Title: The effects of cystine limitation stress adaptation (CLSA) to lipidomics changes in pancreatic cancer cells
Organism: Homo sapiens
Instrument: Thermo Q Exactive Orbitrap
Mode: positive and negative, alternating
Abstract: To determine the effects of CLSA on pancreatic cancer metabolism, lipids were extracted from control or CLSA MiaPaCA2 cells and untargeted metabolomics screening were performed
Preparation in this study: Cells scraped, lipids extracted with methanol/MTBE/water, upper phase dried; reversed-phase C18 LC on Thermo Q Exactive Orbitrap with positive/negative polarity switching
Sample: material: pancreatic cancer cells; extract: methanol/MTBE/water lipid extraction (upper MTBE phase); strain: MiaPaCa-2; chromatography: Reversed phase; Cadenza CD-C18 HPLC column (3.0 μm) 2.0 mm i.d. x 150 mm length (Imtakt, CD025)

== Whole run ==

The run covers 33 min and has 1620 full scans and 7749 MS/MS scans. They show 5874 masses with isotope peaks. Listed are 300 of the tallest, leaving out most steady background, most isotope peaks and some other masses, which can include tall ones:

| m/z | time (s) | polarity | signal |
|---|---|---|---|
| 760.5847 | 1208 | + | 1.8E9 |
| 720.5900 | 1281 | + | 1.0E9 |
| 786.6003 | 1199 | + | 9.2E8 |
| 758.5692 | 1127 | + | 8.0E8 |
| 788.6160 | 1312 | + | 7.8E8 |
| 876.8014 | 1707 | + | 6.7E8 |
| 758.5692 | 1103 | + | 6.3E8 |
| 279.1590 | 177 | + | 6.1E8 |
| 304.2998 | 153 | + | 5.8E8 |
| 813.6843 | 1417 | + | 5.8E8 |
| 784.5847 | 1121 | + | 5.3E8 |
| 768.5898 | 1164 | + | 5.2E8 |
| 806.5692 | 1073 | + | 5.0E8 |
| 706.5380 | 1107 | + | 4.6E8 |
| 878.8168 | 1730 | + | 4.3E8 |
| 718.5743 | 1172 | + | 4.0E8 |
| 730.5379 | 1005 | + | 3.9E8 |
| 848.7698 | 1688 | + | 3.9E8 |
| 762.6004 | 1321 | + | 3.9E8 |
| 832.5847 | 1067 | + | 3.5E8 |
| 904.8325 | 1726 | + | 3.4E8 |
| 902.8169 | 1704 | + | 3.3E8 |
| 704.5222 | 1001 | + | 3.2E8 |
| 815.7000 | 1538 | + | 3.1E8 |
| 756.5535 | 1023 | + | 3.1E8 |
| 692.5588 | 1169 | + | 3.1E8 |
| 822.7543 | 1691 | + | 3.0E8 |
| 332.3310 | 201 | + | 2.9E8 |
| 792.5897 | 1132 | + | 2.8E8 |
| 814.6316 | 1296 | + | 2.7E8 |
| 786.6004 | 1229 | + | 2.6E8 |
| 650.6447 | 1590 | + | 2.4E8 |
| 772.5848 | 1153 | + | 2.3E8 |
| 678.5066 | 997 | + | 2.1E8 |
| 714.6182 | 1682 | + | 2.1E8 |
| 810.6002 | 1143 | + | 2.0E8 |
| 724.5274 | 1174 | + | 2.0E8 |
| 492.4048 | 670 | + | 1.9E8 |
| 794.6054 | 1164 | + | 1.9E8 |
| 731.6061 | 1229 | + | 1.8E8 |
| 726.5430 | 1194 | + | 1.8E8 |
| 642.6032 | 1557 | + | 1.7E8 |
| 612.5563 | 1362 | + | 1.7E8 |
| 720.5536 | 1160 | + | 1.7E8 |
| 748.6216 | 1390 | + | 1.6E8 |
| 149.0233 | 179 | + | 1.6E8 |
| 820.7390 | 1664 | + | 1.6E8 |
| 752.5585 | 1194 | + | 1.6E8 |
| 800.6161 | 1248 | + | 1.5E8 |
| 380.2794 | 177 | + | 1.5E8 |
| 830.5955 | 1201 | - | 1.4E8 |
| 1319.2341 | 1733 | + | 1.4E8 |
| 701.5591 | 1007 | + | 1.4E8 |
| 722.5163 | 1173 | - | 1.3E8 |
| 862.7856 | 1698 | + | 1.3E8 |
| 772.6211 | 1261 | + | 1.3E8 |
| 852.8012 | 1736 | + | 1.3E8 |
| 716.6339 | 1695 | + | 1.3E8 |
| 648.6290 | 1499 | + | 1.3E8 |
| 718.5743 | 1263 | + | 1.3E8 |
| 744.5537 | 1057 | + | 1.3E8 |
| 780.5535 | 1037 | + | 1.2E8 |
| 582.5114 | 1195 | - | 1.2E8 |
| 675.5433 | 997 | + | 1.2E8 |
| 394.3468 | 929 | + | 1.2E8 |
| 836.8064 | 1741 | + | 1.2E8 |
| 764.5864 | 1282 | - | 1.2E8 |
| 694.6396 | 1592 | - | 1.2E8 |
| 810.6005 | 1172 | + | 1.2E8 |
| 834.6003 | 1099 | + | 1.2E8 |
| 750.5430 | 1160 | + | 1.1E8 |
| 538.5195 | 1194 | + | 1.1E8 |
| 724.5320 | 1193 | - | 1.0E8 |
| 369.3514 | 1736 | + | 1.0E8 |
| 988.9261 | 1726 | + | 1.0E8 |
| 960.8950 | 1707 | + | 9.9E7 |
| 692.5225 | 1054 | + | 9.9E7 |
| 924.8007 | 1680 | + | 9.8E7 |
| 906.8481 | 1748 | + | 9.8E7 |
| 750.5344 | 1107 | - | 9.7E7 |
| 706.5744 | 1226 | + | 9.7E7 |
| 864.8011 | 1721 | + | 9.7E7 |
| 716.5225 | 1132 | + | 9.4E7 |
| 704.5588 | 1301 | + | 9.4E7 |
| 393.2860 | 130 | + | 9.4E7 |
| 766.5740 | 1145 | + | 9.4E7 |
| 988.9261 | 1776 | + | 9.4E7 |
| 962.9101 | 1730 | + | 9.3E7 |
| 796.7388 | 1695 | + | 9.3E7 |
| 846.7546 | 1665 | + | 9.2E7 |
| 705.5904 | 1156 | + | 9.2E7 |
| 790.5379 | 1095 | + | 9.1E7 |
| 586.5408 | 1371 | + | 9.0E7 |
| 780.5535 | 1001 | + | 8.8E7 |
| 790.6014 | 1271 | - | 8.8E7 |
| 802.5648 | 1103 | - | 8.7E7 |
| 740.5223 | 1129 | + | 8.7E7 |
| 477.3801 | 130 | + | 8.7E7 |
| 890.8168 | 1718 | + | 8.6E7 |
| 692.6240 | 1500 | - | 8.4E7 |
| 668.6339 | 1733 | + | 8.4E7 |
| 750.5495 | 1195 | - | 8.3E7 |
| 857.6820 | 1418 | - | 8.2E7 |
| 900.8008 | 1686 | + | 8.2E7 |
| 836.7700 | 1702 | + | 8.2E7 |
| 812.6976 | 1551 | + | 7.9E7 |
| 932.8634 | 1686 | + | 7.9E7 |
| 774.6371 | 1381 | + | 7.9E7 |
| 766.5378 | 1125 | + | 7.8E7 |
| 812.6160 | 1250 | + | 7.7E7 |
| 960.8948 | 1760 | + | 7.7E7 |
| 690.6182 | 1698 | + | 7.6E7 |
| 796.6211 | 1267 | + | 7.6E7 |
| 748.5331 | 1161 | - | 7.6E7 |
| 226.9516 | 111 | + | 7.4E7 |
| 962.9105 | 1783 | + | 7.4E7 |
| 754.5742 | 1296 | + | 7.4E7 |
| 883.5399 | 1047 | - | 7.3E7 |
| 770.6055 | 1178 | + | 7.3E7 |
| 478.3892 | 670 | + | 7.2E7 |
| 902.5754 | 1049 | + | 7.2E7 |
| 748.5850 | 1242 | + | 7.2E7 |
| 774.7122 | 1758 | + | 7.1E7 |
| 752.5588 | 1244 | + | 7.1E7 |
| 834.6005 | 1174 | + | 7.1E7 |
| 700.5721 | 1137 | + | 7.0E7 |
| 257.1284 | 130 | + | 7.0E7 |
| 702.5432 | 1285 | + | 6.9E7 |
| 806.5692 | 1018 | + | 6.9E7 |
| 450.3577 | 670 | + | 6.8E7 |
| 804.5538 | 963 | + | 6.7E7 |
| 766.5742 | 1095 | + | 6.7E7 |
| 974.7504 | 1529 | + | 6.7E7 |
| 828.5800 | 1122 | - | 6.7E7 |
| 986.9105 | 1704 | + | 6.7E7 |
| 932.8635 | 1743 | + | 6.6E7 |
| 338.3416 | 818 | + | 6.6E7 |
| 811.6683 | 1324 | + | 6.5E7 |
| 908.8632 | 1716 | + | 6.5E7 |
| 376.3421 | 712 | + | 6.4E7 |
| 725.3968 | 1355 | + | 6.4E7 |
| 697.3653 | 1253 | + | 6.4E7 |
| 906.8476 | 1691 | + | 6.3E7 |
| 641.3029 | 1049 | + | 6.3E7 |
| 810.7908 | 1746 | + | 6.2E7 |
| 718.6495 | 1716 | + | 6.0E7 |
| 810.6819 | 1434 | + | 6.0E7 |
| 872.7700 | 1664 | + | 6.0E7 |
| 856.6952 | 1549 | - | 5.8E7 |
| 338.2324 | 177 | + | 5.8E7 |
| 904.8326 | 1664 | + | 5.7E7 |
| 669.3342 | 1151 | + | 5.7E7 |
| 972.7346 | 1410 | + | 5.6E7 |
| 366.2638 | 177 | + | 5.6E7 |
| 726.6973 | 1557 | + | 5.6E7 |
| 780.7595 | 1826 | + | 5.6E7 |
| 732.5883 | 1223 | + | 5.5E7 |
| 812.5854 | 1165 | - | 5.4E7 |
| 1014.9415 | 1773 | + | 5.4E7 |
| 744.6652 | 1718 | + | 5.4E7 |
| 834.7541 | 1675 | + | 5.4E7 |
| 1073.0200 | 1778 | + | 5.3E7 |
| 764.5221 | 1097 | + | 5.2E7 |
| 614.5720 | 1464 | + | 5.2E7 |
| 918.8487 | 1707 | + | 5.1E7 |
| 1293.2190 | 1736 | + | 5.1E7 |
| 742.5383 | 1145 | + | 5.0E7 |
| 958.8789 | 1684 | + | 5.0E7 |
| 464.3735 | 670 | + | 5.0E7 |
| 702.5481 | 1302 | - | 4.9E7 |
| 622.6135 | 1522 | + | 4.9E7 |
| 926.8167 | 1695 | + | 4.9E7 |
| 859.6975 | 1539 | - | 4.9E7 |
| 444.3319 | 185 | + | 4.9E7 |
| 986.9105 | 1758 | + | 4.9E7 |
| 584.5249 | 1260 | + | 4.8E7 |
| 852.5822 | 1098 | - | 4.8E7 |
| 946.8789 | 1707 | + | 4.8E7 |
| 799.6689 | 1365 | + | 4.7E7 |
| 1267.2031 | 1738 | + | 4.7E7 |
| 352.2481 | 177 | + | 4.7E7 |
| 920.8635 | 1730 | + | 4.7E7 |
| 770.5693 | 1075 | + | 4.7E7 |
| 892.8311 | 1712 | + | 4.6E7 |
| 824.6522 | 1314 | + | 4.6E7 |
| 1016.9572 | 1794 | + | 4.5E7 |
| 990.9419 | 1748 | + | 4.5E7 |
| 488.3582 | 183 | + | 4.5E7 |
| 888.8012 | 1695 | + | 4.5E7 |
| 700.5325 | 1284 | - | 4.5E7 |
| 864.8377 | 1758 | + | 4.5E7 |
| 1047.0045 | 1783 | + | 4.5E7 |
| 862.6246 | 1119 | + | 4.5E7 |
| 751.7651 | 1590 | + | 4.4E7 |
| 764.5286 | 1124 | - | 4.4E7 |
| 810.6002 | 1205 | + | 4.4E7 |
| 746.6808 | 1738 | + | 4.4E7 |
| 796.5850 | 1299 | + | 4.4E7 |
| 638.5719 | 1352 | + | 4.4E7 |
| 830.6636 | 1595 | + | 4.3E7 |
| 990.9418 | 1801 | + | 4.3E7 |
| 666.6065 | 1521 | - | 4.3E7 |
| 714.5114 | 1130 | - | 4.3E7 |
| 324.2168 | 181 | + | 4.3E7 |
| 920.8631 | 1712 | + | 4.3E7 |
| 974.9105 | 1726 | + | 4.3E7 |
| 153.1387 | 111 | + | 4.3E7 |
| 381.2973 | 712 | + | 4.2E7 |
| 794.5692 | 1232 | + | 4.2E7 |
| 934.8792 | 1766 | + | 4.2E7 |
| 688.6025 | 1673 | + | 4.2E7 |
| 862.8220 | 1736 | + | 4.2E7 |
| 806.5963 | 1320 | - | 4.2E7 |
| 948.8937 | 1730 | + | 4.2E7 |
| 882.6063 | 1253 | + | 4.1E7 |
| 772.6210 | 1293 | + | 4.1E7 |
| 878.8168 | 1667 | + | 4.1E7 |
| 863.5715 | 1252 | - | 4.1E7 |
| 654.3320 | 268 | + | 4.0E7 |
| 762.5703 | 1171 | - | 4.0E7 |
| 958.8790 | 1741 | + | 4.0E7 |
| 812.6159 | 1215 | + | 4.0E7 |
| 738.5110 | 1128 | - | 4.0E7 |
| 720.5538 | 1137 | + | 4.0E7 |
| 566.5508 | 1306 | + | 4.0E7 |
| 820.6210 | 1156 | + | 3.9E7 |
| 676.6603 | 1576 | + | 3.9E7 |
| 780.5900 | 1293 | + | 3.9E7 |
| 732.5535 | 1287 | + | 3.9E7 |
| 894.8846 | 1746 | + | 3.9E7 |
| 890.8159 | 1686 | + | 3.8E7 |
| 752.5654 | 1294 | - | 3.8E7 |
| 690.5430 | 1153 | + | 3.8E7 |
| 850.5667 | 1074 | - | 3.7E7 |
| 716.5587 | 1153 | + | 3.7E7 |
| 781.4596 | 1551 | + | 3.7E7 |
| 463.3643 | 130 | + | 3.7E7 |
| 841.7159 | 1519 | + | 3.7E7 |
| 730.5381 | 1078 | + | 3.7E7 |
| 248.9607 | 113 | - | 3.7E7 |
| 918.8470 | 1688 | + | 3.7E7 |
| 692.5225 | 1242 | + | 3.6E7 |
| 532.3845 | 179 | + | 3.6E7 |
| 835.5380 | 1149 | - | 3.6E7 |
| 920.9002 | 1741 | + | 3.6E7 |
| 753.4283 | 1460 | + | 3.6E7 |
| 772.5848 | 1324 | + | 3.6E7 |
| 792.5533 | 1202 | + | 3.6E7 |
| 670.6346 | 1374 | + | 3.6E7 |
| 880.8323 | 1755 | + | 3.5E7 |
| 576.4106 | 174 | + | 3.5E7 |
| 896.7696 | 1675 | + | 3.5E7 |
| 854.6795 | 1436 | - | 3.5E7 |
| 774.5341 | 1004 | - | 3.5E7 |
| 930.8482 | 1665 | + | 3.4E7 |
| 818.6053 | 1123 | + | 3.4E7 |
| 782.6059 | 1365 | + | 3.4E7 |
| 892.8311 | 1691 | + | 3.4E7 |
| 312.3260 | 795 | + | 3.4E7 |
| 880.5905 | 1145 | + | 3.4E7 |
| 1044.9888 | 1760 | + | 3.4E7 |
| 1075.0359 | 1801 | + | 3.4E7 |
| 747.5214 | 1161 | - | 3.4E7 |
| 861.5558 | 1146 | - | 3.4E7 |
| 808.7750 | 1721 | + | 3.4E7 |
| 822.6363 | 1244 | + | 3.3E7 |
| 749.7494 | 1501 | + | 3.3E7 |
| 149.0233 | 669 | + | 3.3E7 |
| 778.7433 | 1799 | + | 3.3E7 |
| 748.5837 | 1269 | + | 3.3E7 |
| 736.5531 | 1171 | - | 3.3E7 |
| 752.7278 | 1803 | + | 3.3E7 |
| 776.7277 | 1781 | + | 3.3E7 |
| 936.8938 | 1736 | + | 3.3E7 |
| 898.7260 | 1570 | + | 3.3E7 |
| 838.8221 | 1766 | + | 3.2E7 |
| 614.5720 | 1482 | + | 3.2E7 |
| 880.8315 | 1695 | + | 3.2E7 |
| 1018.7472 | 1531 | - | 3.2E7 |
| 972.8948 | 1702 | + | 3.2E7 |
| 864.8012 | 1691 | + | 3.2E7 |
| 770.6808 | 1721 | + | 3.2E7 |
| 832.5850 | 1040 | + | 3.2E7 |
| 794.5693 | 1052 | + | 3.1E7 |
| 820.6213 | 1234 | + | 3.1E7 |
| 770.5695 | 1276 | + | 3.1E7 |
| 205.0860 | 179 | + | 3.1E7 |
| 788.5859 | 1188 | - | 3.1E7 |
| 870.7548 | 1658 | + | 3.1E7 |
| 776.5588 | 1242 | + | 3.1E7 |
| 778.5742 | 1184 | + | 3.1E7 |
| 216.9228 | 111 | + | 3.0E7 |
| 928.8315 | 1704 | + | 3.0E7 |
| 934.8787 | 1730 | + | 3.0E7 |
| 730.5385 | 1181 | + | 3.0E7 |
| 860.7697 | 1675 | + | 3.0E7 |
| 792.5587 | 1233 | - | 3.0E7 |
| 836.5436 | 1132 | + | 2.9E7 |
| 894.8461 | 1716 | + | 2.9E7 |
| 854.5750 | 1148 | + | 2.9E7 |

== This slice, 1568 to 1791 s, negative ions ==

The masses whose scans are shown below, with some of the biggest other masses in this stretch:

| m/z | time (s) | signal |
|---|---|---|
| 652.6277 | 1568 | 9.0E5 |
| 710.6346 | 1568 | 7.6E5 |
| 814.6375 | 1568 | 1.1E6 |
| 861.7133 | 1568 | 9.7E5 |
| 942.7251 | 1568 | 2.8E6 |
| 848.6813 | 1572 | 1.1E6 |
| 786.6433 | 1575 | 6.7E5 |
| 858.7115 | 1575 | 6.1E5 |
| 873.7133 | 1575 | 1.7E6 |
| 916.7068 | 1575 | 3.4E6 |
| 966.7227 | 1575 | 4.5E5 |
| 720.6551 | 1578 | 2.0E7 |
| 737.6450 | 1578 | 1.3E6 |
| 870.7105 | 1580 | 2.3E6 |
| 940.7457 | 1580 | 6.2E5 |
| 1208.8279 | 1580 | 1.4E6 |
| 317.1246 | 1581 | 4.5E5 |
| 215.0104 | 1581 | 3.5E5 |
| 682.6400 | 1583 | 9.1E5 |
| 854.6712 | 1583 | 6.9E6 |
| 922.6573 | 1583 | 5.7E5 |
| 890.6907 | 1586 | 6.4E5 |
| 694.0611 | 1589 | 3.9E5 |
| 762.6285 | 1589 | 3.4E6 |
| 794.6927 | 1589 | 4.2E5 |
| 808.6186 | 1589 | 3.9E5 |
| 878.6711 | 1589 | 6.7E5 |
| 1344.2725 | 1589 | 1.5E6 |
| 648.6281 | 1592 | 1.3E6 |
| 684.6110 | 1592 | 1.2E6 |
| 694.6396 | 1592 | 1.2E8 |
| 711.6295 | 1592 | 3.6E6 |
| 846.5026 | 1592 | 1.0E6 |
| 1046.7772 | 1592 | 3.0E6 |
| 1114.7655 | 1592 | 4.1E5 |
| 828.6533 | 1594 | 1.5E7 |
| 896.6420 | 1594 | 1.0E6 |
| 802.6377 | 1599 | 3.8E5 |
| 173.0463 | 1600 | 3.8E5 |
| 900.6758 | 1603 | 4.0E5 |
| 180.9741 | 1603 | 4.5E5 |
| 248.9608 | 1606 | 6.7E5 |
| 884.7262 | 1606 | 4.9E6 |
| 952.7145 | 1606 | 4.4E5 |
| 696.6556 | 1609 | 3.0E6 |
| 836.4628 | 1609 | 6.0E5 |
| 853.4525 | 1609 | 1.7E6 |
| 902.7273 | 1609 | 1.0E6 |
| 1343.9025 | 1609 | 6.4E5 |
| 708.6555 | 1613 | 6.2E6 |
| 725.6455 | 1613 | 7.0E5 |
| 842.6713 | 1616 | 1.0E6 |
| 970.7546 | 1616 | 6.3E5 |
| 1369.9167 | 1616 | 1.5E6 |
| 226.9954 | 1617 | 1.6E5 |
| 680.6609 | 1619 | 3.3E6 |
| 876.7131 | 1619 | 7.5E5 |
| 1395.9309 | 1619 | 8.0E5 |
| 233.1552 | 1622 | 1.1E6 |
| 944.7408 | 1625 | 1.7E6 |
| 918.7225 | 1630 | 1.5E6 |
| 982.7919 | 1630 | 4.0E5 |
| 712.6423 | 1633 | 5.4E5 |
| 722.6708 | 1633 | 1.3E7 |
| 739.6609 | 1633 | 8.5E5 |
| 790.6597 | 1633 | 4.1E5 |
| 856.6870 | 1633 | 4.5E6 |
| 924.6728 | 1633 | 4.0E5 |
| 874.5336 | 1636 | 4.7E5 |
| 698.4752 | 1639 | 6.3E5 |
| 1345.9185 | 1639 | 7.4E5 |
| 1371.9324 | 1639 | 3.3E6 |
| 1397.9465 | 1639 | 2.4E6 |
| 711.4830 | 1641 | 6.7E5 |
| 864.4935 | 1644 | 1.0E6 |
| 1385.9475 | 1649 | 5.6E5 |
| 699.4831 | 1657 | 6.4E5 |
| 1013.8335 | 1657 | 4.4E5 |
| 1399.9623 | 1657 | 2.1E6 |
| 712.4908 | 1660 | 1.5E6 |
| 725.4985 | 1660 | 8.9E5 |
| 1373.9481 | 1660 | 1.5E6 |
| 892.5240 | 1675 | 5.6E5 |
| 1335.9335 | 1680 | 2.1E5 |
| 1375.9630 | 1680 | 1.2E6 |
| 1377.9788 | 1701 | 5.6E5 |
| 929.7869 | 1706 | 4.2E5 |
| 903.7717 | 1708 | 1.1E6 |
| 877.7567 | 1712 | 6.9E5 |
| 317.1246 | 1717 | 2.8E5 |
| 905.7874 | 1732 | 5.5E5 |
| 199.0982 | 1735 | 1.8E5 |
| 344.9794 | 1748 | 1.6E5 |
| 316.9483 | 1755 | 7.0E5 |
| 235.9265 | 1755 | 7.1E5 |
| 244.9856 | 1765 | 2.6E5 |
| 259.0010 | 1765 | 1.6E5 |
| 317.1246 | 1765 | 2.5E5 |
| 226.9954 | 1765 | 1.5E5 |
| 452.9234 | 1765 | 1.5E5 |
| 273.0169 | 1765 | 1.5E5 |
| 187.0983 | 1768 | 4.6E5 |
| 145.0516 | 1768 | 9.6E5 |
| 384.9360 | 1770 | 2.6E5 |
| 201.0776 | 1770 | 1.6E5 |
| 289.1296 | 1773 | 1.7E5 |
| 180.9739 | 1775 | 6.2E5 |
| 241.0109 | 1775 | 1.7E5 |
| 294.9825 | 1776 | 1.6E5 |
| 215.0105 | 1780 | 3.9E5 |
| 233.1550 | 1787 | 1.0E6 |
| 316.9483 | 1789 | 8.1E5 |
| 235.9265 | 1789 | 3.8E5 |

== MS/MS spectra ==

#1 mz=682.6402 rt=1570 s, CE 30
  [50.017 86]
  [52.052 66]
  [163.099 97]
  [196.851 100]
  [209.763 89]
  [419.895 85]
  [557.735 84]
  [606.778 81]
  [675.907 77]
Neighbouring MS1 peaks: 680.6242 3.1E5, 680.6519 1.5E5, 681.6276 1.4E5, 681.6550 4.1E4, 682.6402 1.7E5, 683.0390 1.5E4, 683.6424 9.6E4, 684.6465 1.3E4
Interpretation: Reads as inorganic or metal-containing ion.

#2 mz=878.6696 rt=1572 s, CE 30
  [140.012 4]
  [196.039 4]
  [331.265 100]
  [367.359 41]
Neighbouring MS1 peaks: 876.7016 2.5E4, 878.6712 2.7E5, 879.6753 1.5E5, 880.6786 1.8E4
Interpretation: Lipid: PE 22:4_24:0 (C51H94NO8P, [M-H]-).
Peak formulas, by exact mass:
  m/z 140.012 C2H7NO4P-
  m/z 331.265 C22H35O2-
  m/z 367.359 C24H47O2-

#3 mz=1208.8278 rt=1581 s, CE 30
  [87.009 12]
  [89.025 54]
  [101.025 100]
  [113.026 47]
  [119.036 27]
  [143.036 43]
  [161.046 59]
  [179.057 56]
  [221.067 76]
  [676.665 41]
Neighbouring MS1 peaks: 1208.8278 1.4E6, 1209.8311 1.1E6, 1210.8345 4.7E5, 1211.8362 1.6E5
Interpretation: Tentatively CCCCCCCCCCCCCC=CC(O)C(COC1OC(COC2OC(CO)C(OC3OC(CO)C(O)C(O)C3O)C(O)C2O)C(O)C(O)C1O)NC(=O)CCCCCCCCCCCCCCCCCCCCCCCCC or a related isomer (C62H117NO18, [M+HCOO]-). Class: Sphingolipids.
Peak formulas, by exact mass:
  m/z 87.009 C3H3O3-
  m/z 89.025 C3H5O3-
  m/z 101.025 C4H5O3-
  m/z 119.036 C4H7O4-
  m/z 143.036 C6H7O4-
  m/z 161.046 C6H9O5-
  m/z 179.057 C6H11O6-
  m/z 221.067 C8H13O7-
Ranked candidates for C62H117NO18 [M+HCOO]-:
  CCCCCCCCCCCCCC=CC(O)C(COC1OC(COC2OC(CO)C(OC3OC(CO)C(O)C(O)C3O)C(O)C2O)C(O)C(O)C1O)NC(=O)CCCCCCCCCCCCCCCCCCCCCCCCC, p=0.08
  Gb3Cer d18:0/26:1, CCCCCCCCC=CCCCCCCCCCCCCCCCC(=O)NC(COC1OC(CO)C(OC2OC(CO)C(OC3OC(CO)C(O)C(O)C3O)C(O)C2O)C(O)C1O)C(O)CCCCCCCCCCCCCCC, p=0.06
  iGb3Cer d18:1/26:0, CCCCCCCCCCCCCC=CC(O)C(COC1OC(CO)C(OC2OC(CO)C(O)C(OC3OC(CO)C(O)C(O)C3O)C2O)C(O)C1O)NC(=O)CCCCCCCCCCCCCCCCCCCCCCCCC, p=0.05
  something else, p=0.81

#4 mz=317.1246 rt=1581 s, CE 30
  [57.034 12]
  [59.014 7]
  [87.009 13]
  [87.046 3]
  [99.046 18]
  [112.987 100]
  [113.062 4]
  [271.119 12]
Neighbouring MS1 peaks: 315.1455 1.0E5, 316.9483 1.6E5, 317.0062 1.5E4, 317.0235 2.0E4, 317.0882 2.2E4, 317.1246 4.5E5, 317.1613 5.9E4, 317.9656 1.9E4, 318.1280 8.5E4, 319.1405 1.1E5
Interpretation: Ion formula probably C14H21O8-. The call may need more than this one scan.

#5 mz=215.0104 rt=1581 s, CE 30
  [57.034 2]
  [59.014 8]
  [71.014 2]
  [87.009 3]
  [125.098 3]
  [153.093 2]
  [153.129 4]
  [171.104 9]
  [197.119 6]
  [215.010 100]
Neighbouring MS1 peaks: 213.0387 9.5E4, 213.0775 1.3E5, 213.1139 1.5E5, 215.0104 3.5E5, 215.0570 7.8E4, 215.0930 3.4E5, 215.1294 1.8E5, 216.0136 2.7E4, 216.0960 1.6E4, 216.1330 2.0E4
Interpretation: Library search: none. No confident formula. Low-mass fragments fit 87.009 C3H3O3-, 71.014 C3H3O2-, 59.014 C2H3O2-, 57.034 C3H5O-. The spectrum may be mixed.

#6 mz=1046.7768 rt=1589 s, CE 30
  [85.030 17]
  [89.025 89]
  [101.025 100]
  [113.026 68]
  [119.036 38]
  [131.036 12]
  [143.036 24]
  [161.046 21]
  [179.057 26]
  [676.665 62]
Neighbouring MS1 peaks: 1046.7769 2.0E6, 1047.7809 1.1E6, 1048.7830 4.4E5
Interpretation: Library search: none. No confident formula. Low-mass fragments fit 89.025 C3H5O3-, 85.030 C4H5O2-. Often a marker: 89.025 (lactate); isomers are possible.

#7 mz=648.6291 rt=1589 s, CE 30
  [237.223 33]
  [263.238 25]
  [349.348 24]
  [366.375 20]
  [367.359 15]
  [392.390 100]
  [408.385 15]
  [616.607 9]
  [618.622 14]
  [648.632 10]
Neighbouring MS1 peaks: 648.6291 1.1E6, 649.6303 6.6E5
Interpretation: Lipid Cer 42:1;O2 (C42H83NO3, [M-H]-), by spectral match. Class: ceramide.
Peak formulas, by exact mass:
  m/z 237.223 C16H29O-
  m/z 263.238 C18H31O-
  m/z 349.348 C24H45O-
  m/z 366.375 C24H48NO-
  m/z 367.359 C24H47O2-
  m/z 392.390 C26H50NO-
  m/z 408.385 C26H50NO2-
  m/z 648.632 C42H82NO3- (precursor)

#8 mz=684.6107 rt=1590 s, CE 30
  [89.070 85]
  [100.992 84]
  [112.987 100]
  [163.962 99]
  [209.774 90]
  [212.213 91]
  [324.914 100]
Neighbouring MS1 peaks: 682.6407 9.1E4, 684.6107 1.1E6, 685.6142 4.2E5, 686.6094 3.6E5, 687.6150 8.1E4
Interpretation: Ion formula probably C42H83ClNO3-. Another ion of the same compound would help confirm this. Some main peaks are unassigned, so the spectrum may be mixed.

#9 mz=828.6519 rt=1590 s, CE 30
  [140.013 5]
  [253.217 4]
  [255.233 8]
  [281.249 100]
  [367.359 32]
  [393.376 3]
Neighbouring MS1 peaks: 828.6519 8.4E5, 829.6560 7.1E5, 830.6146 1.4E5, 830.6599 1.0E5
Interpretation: phosphatidylethanolamine; PE 18:1_24:0; C47H92NO8P; [M-H]-.
Peak formulas, by exact mass:
  m/z 140.013 C2H7NO4P-
  m/z 253.217 C16H29O2-
  m/z 255.233 C16H31O2-
  m/z 281.249 C18H33O2-
  m/z 367.359 C24H47O2-

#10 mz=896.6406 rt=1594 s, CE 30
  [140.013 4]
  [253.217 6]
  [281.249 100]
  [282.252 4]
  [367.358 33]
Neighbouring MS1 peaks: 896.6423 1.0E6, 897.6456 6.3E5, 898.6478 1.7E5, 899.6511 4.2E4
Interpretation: Comes out with scan 9, and the two masses fit one molecule, C47H92NO8P, as [M-H]- there and [M-H+HCOONa]- here. A weak lead: PE 42:1, C47H92NO8P, [M-H+HCOONa]-. Another ion of the same compound would help confirm this.
Peak formulas, by exact mass:
  m/z 253.217 C16H29O2-
  m/z 281.249 C18H33O2-
  m/z 367.358 C24H47O2-

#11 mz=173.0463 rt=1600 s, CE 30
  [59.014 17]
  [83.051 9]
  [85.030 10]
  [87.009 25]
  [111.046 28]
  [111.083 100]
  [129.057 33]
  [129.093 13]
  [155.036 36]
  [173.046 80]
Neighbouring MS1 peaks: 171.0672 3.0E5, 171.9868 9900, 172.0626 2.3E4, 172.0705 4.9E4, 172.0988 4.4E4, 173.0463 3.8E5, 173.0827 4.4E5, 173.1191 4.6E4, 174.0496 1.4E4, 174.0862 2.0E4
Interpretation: The ion is C7H9O5-. The spectrum may be mixed.

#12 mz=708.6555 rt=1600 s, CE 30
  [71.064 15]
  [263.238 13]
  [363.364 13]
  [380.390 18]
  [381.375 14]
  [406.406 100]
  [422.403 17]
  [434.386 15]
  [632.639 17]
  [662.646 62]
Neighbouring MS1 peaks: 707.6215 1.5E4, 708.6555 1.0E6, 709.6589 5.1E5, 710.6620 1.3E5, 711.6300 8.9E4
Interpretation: A weak lead: Cer 43:1;O2, C43H85NO3, [M+HCOO]-.
Peak formulas, by exact mass:
  m/z 263.238 C18H31O-
  m/z 363.364 C25H47O-
  m/z 380.390 C25H50NO-
  m/z 381.375 C25H49O2-
  m/z 406.406 C27H52NO-
  m/z 434.386 C24H52NO5-
  m/z 662.646 C43H84NO3- (loss of CH2O2)

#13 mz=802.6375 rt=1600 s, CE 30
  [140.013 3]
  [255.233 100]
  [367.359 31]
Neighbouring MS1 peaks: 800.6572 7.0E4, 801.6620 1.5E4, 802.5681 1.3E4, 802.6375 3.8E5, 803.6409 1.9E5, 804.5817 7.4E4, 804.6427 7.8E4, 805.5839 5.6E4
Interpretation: The fragments point to phosphatidylethanolamine: PE 16:0_24:0, C45H90NO8P, [M-H]-.
Peak formulas, by exact mass:
  m/z 255.233 C16H31O2-
  m/z 367.359 C24H47O2-

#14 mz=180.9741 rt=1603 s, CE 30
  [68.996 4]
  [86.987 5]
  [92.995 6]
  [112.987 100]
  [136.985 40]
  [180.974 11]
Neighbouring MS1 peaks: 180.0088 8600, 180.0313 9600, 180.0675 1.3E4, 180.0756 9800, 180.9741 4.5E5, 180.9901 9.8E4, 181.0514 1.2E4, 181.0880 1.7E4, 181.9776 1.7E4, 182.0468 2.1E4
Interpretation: Reads as inorganic or metal-containing ion.

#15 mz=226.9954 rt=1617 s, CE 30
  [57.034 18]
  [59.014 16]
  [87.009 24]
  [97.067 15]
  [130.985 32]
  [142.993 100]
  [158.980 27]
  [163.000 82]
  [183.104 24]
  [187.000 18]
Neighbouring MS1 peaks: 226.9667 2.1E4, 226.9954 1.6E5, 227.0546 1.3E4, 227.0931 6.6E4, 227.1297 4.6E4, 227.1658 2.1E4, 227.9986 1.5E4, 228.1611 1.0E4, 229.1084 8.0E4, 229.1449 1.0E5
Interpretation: Ion formula probably C5H2F7O2-. The call may need more than this one scan. The spectrum may be mixed.
Peak formulas, by exact mass:
  m/z 142.993 C4F5- (loss of CH2F2O2)
  m/z 163.000 C4HF6- (loss of CHFO2)

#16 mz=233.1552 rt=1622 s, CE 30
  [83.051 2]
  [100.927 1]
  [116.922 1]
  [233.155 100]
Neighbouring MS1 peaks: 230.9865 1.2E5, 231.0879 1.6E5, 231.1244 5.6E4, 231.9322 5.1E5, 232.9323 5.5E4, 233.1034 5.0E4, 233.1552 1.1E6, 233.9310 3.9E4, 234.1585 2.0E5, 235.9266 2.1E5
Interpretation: The ion is C15H21O2-.
Peak formulas, by exact mass:
  m/z 83.051 C5H7O- (loss of C10H14O)
  m/z 233.155 C15H21O2- (precursor)

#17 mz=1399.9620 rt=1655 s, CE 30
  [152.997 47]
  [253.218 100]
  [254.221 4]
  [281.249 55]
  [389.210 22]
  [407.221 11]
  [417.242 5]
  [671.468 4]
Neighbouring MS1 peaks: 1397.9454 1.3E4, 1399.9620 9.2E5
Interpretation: Ion formula probably C77H139O17P2-. What was isolated is the M+2 isotope of that ion.

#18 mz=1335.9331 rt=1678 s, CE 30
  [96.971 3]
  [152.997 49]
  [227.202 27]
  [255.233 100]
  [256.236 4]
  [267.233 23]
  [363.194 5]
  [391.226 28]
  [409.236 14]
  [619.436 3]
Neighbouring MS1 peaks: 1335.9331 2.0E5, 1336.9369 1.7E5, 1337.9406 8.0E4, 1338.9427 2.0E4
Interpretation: A weak lead: CL 63:1, C72H138O17P2, [M-H]-.
Peak formulas, by exact mass:
  m/z 152.997 C3H6O5P-
  m/z 227.202 C14H27O2-
  m/z 255.233 C16H31O2-
  m/z 267.233 C17H31O2-
  m/z 363.194 C17H32O6P-
  m/z 391.226 C19H36O6P-
  m/z 409.236 C19H38O7P-

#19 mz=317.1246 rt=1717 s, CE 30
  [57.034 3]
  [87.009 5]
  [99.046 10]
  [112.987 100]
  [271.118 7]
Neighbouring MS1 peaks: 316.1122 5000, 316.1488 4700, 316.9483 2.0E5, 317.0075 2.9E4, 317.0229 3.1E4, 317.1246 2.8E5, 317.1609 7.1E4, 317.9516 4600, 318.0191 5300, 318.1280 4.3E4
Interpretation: Ion formula probably C14H21O8-. The call may need more than this one scan. The spectrum may be mixed.

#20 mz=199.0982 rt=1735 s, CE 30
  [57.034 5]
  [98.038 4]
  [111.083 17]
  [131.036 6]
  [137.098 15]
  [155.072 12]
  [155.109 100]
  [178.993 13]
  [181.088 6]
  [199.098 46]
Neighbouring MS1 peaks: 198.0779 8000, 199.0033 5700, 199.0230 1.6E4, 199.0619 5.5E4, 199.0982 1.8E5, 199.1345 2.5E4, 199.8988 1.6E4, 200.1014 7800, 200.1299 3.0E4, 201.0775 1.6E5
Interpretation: Ion C10H15O4-, likely [M-H]- of C10H16O4; structure open.
Peak formulas, by exact mass:
  m/z 57.034 C3H5O- (loss of C7H10O3)
  m/z 131.036 C5H7O4- (loss of C5H8)
  m/z 137.098 C9H13O- (loss of CH2O3)
  m/z 155.072 C8H11O3- (loss of C2H4O)
  m/z 155.109 C9H15O2- (loss of CO2)
  m/z 181.088 C10H13O3- (loss of H2O)
  m/z 199.098 C10H15O4- (precursor)
Ranked candidates for C10H16O4 [M-H]-:
  2,7-dimethyloct-4-enedioic acid, CC(CC=CCC(C)C(=O)O)C(=O)O, p=0.05
  2,6R-Dimethyl-2E-octen-1,8-dioic acid, CC(=CCCC(C)CC(=O)O)C(=O)O, p=0.05
  something else, p=0.90

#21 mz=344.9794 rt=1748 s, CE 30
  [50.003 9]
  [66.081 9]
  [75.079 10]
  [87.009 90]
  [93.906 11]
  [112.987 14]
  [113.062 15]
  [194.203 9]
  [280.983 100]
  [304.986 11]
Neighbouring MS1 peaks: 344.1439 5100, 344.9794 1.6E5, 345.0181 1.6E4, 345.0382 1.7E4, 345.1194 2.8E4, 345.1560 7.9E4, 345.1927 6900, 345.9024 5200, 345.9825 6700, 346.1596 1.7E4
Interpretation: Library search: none. No confident formula. Low-mass fragments fit 87.009 C3H3O3-.

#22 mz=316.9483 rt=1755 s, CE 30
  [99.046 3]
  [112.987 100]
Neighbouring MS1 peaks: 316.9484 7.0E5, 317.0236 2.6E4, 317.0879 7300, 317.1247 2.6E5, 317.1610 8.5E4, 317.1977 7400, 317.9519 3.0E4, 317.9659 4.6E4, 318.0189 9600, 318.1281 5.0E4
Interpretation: Probably not a sample metabolite as such: salt cluster ion, C5HO6F6Na2-.

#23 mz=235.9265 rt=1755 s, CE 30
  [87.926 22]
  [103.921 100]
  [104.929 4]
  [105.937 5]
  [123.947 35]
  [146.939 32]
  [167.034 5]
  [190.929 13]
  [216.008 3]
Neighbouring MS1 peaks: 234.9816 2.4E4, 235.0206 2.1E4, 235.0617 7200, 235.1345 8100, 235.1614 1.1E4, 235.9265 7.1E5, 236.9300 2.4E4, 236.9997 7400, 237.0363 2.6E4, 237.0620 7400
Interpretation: Reads as inorganic or metal-containing ion.

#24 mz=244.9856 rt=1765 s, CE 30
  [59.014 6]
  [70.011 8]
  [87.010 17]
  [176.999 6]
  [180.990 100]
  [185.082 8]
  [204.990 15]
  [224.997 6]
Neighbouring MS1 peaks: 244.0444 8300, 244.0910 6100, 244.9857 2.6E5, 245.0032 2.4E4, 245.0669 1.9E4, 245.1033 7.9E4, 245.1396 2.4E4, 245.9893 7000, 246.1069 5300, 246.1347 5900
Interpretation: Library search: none. Ranked ion formulas (unconfirmed): C8H6O7P- 0.79. The first would be C8H7O7P as [M-H]-. If C8H6O7P-: peaks explained: 87.010 C3H3O3-, 59.014 C2H3O2-.

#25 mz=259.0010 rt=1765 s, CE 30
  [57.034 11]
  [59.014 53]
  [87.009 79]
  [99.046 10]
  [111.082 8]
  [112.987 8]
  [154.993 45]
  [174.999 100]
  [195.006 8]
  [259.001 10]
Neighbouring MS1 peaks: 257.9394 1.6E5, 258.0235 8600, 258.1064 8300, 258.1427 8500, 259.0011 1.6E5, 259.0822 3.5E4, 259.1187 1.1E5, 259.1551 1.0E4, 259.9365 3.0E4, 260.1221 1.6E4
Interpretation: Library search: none. No confident formula. Low-mass fragments fit 87.009 C3H3O3-, 59.014 C2H3O2-, 57.034 C3H5O-. The spectrum may be mixed.

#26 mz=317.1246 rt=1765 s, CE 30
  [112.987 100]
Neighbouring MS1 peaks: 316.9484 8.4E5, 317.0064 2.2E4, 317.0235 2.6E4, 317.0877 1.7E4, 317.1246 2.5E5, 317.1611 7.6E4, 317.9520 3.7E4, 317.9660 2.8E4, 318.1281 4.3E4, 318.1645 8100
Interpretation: Ion formula probably C14H21O8-. The call may need more than this one scan. The spectrum may be mixed.

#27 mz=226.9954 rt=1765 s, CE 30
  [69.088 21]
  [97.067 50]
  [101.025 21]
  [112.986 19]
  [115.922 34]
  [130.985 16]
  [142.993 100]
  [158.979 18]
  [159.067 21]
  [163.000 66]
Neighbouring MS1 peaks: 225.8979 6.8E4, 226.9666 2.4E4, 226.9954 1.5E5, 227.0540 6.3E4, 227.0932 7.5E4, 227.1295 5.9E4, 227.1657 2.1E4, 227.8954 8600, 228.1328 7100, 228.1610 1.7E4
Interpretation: The ion is C5H2F7O2-. The spectrum may be mixed.

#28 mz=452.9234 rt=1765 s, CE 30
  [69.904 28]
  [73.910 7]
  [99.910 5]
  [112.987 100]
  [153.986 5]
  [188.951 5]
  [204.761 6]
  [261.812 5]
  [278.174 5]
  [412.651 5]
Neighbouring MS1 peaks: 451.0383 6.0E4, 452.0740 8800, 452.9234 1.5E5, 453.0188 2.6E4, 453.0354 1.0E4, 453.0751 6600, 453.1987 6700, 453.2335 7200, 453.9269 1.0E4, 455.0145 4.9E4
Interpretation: Reads as inorganic or metal-containing ion.

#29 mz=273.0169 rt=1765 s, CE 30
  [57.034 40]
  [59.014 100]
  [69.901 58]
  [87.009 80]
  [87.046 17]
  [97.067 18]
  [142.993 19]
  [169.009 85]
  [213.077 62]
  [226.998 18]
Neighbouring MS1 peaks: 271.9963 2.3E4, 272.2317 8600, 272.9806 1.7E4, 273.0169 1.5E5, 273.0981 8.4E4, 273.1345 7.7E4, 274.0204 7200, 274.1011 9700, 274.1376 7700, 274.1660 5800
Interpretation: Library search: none. No confident formula. Low-mass fragments fit 87.046 C4H7O2-, 87.009 C3H3O3-, 59.014 C2H3O2-, 57.034 C3H5O-. The spectrum may be mixed.

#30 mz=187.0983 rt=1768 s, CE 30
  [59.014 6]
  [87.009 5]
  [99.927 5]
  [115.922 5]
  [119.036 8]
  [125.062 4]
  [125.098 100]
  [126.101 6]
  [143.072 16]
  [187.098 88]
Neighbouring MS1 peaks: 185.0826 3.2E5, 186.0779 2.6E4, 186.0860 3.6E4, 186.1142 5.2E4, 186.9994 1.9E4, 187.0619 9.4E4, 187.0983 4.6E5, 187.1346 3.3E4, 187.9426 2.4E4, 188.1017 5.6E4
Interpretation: Ion formula probably C9H15O4-. The call may need more than this one scan.
Peak formulas, by exact mass:
  m/z 59.014 C2H3O2- (loss of C7H12O2)
  m/z 87.009 C3H3O3- (loss of C6H12O)
  m/z 125.062 C7H9O2- (loss of C2H6O2)
  m/z 125.098 C8H13O- (loss of CH2O3)
  m/z 143.072 C7H11O3- (loss of C2H4O)
  m/z 187.098 C9H15O4- (precursor)

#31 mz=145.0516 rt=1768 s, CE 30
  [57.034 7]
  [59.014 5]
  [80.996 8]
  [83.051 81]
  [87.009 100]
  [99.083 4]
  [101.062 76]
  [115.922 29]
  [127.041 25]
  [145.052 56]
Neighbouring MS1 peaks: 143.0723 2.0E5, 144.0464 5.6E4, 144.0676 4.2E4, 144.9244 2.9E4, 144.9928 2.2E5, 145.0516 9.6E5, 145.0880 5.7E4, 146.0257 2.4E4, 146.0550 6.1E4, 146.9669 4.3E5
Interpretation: Ion formula probably C6H9O4-.
Peak formulas, by exact mass:
  m/z 57.034 C3H5O- (loss of C3H4O3)
  m/z 59.014 C2H3O2- (loss of C4H6O2)
  m/z 83.051 C5H7O- (loss of CH2O3)
  m/z 87.009 C3H3O3- (loss of C3H6O)
  m/z 101.062 C5H9O2- (loss of CO2)
  m/z 127.041 C6H7O3- (loss of H2O)
  m/z 145.052 C6H9O4- (precursor)

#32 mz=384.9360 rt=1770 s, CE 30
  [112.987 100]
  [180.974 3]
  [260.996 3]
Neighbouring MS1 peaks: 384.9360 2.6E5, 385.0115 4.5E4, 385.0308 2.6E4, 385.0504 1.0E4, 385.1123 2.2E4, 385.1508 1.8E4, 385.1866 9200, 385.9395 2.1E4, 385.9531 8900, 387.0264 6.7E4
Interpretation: Probably not a sample metabolite as such: salt cluster ion, C6O6F9Na2-.

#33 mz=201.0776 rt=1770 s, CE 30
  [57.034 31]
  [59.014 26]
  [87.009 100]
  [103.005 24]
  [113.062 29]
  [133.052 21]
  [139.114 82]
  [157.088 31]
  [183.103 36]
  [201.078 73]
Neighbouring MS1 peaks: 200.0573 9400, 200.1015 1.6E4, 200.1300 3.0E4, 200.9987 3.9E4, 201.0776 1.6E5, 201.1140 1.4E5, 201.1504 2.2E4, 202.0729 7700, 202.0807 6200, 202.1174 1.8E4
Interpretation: Ion formula probably C9H13O5-. The spectrum may be mixed.
Peak formulas, by exact mass:
  m/z 57.034 C3H5O- (loss of C6H8O4)
  m/z 59.014 C2H3O2- (loss of C7H10O3)
  m/z 87.009 C3H3O3- (loss of C6H10O2)
  m/z 103.005 C3H3O4- (loss of C6H10O)
  m/z 113.062 C6H9O2- (loss of C3H4O3)
  m/z 133.052 C5H9O4- (loss of C4H4O)
  m/z 157.088 C8H13O3- (loss of CO2)
  m/z 201.078 C9H13O5- (precursor)

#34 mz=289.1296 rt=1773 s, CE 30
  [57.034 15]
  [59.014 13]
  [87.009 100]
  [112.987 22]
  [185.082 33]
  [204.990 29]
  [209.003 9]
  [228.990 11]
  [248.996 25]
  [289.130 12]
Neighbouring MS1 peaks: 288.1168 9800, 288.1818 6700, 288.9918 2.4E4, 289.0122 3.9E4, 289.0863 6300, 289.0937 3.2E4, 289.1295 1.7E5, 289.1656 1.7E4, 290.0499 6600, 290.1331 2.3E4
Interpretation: Ion formula probably C13H21O7-. The call may need more than this one scan.
Peak formulas, by exact mass:
  m/z 57.034 C3H5O-
  m/z 59.014 C2H3O2-
  m/z 87.009 C3H3O3-
  m/z 185.082 C9H13O4- (loss of C4H8O3)
  m/z 289.130 C13H21O7- (precursor)

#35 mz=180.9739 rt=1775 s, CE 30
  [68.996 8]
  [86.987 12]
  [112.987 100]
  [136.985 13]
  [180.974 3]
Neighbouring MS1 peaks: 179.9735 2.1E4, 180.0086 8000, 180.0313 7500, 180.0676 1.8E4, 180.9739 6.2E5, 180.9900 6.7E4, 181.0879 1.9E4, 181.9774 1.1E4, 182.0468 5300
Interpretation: Reads as inorganic or metal-containing ion.

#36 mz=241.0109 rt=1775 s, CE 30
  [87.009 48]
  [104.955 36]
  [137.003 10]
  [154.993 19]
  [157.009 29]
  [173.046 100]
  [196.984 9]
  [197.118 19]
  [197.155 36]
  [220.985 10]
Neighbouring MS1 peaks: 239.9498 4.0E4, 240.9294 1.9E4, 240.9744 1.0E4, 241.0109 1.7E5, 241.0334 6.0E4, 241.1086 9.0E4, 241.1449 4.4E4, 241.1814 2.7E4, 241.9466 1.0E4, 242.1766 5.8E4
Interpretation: Ion formula probably C6H4F7O2-. The call may need more than this one scan. Some main peaks are unassigned, so the spectrum may be mixed. The spectrum may be mixed.

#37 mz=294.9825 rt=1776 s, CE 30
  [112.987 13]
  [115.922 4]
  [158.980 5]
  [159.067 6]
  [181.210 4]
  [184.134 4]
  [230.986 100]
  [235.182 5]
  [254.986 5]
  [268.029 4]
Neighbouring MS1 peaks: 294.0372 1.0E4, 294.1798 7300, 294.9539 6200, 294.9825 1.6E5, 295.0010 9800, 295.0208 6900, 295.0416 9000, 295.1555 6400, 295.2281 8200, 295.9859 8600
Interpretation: Reads as inorganic or metal-containing ion.

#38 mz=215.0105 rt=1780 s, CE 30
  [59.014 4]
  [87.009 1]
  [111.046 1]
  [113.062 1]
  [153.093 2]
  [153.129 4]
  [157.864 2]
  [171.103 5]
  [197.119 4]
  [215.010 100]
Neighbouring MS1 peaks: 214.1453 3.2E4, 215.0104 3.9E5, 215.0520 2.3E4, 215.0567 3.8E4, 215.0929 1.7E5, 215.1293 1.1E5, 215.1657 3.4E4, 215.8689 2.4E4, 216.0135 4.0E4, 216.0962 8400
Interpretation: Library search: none. No confident formula. Low-mass fragments fit 87.009 C3H3O3-, 59.014 C2H3O2-. The spectrum may be mixed.

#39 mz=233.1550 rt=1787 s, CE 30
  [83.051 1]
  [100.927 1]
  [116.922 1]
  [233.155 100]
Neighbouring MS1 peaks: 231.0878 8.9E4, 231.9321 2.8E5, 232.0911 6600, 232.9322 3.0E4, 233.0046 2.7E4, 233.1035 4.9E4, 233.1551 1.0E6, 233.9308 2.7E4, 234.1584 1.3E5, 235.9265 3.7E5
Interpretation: The ion is C15H21O2-.

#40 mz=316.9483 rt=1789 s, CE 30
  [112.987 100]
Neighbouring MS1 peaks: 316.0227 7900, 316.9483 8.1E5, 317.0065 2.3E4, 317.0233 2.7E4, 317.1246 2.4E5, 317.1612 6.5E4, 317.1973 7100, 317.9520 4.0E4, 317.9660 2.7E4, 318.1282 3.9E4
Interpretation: Probably not a sample metabolite as such: salt cluster ion, C5HO6F6Na2-.

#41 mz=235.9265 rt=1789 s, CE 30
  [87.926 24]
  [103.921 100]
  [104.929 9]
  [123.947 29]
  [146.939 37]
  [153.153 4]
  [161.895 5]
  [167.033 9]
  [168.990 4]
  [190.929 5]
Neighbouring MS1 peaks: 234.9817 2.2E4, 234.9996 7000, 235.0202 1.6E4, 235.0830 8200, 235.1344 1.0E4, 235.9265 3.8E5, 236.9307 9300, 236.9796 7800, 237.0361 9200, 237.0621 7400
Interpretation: Reads as inorganic or metal-containing ion.

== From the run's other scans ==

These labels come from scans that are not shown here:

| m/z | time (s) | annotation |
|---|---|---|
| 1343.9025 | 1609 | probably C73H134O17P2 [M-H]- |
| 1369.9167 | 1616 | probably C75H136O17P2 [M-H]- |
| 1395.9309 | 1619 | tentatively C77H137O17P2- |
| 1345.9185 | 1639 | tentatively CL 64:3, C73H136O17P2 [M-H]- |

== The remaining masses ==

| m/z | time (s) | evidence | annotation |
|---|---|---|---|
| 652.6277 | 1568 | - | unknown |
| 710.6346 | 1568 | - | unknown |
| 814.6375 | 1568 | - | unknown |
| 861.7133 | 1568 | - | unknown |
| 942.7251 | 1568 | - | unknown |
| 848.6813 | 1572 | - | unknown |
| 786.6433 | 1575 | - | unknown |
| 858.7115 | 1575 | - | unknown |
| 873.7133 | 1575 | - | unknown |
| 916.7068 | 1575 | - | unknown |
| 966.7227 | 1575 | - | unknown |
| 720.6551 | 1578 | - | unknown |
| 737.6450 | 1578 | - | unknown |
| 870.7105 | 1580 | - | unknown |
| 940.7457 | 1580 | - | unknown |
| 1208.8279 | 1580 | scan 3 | tentatively CCCCCCCCCCCCCC=CC(O)C(COC1OC(COC2OC(CO)C(OC3OC(CO)C(O)C(O)C3O)C(O)C2O)C(O)C(O)C1O)NC(=O)CCCCCCCCCCCCCCCCCCCCCCCCC or an isomer, C62H117NO18 [M+HCOO]- |
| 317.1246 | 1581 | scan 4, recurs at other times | tentatively C14H21O8- (perhaps background, or a peak's tail) |
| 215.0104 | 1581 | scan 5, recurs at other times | unknown (perhaps background, or a peak's tail) |
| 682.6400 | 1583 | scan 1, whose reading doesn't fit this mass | unknown |
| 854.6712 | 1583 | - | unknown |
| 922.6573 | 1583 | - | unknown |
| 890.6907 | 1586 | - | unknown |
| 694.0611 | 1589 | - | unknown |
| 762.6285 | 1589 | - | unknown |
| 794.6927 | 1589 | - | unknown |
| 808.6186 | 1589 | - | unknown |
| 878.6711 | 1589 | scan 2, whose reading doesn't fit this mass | unknown |
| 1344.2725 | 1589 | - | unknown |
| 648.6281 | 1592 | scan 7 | putatively Cer 42:1;O2, C42H83NO3 [M-H]- |
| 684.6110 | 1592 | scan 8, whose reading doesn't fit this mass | unknown |
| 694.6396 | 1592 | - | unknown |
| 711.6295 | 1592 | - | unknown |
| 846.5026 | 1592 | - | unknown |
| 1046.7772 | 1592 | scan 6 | unknown |
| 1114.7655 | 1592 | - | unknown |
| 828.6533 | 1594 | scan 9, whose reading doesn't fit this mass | unknown |
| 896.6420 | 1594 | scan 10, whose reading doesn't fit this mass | unknown |
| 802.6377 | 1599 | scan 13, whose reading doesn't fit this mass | unknown |
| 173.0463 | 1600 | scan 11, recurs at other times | probably C7H9O5- (the spectrum may be mixed) (perhaps background, or a peak's tail) |
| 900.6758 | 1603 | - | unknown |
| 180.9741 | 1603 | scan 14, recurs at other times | probably an inorganic or metal-containing ion (perhaps background, or a peak's tail) |
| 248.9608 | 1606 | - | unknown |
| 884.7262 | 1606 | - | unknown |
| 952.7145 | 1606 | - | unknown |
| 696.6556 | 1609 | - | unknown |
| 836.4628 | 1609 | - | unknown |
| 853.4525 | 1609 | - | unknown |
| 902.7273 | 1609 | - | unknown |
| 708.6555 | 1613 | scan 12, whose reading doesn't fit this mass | unknown |
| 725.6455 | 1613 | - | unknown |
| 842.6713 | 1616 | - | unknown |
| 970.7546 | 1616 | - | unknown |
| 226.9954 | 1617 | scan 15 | tentatively C5H2F7O2- (the spectrum may be mixed) |
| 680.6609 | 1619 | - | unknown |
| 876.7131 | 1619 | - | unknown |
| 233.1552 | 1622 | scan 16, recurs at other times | C15H21O2- (perhaps background, or a peak's tail) |
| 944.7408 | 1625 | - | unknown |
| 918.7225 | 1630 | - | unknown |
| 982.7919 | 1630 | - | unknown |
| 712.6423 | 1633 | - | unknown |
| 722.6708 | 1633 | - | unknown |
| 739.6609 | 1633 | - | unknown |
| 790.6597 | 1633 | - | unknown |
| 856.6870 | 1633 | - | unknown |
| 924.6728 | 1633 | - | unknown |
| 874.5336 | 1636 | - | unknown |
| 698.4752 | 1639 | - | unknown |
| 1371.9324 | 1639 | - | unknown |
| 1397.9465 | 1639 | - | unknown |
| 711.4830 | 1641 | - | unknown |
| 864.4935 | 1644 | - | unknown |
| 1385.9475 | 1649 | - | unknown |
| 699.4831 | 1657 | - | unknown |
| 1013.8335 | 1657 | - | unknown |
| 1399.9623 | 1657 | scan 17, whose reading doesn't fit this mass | unknown |
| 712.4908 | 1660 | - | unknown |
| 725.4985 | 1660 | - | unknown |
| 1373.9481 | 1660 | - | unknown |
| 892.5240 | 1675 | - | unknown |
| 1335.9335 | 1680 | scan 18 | tentatively CL 63:1, C72H138O17P2 [M-H]- |
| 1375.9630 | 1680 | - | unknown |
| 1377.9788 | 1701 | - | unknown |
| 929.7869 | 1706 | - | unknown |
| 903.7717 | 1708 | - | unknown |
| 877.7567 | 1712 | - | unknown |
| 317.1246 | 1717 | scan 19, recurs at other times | tentatively C14H21O8- (the spectrum may be mixed) (perhaps background, or a peak's tail) |
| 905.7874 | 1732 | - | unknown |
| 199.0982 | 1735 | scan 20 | probably C10H16O4 [M-H]- |
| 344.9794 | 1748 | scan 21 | unknown |
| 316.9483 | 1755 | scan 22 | probably a salt cluster ion |
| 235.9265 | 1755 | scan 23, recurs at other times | probably an inorganic or metal-containing ion (perhaps background, or a peak's tail) |
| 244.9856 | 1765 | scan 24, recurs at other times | unknown (perhaps background, or a peak's tail) |
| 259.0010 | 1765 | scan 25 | unknown |
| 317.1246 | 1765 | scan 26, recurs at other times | tentatively C14H21O8- (the spectrum may be mixed) (perhaps background, or a peak's tail) |
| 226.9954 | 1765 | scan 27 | probably C5H2F7O2- (the spectrum may be mixed) |
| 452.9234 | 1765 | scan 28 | probably an inorganic or metal-containing ion |
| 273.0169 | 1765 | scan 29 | unknown |
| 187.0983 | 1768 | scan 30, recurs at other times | tentatively C9H15O4- (perhaps background, or a peak's tail) |
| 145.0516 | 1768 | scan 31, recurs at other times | tentatively C6H9O4- (perhaps background, or a peak's tail) |
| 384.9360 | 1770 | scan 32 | probably a salt cluster ion |
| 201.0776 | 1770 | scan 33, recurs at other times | tentatively C9H13O5- (the spectrum may be mixed) (perhaps background, or a peak's tail) |
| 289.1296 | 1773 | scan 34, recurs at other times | tentatively C13H21O7- (perhaps background, or a peak's tail) |
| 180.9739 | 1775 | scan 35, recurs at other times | probably an inorganic or metal-containing ion (perhaps background, or a peak's tail) |
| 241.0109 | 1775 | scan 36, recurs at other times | tentatively C6H4F7O2- (the spectrum may be mixed) (perhaps background, or a peak's tail) |
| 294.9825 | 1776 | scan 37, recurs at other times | probably an inorganic or metal-containing ion (perhaps background, or a peak's tail) |
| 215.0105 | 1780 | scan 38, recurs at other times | unknown (perhaps background, or a peak's tail) |
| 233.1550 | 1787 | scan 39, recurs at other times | probably C15H21O2- (perhaps background, or a peak's tail) |
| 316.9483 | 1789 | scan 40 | probably a salt cluster ion |
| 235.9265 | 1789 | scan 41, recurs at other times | probably an inorganic or metal-containing ion (perhaps background, or a peak's tail) |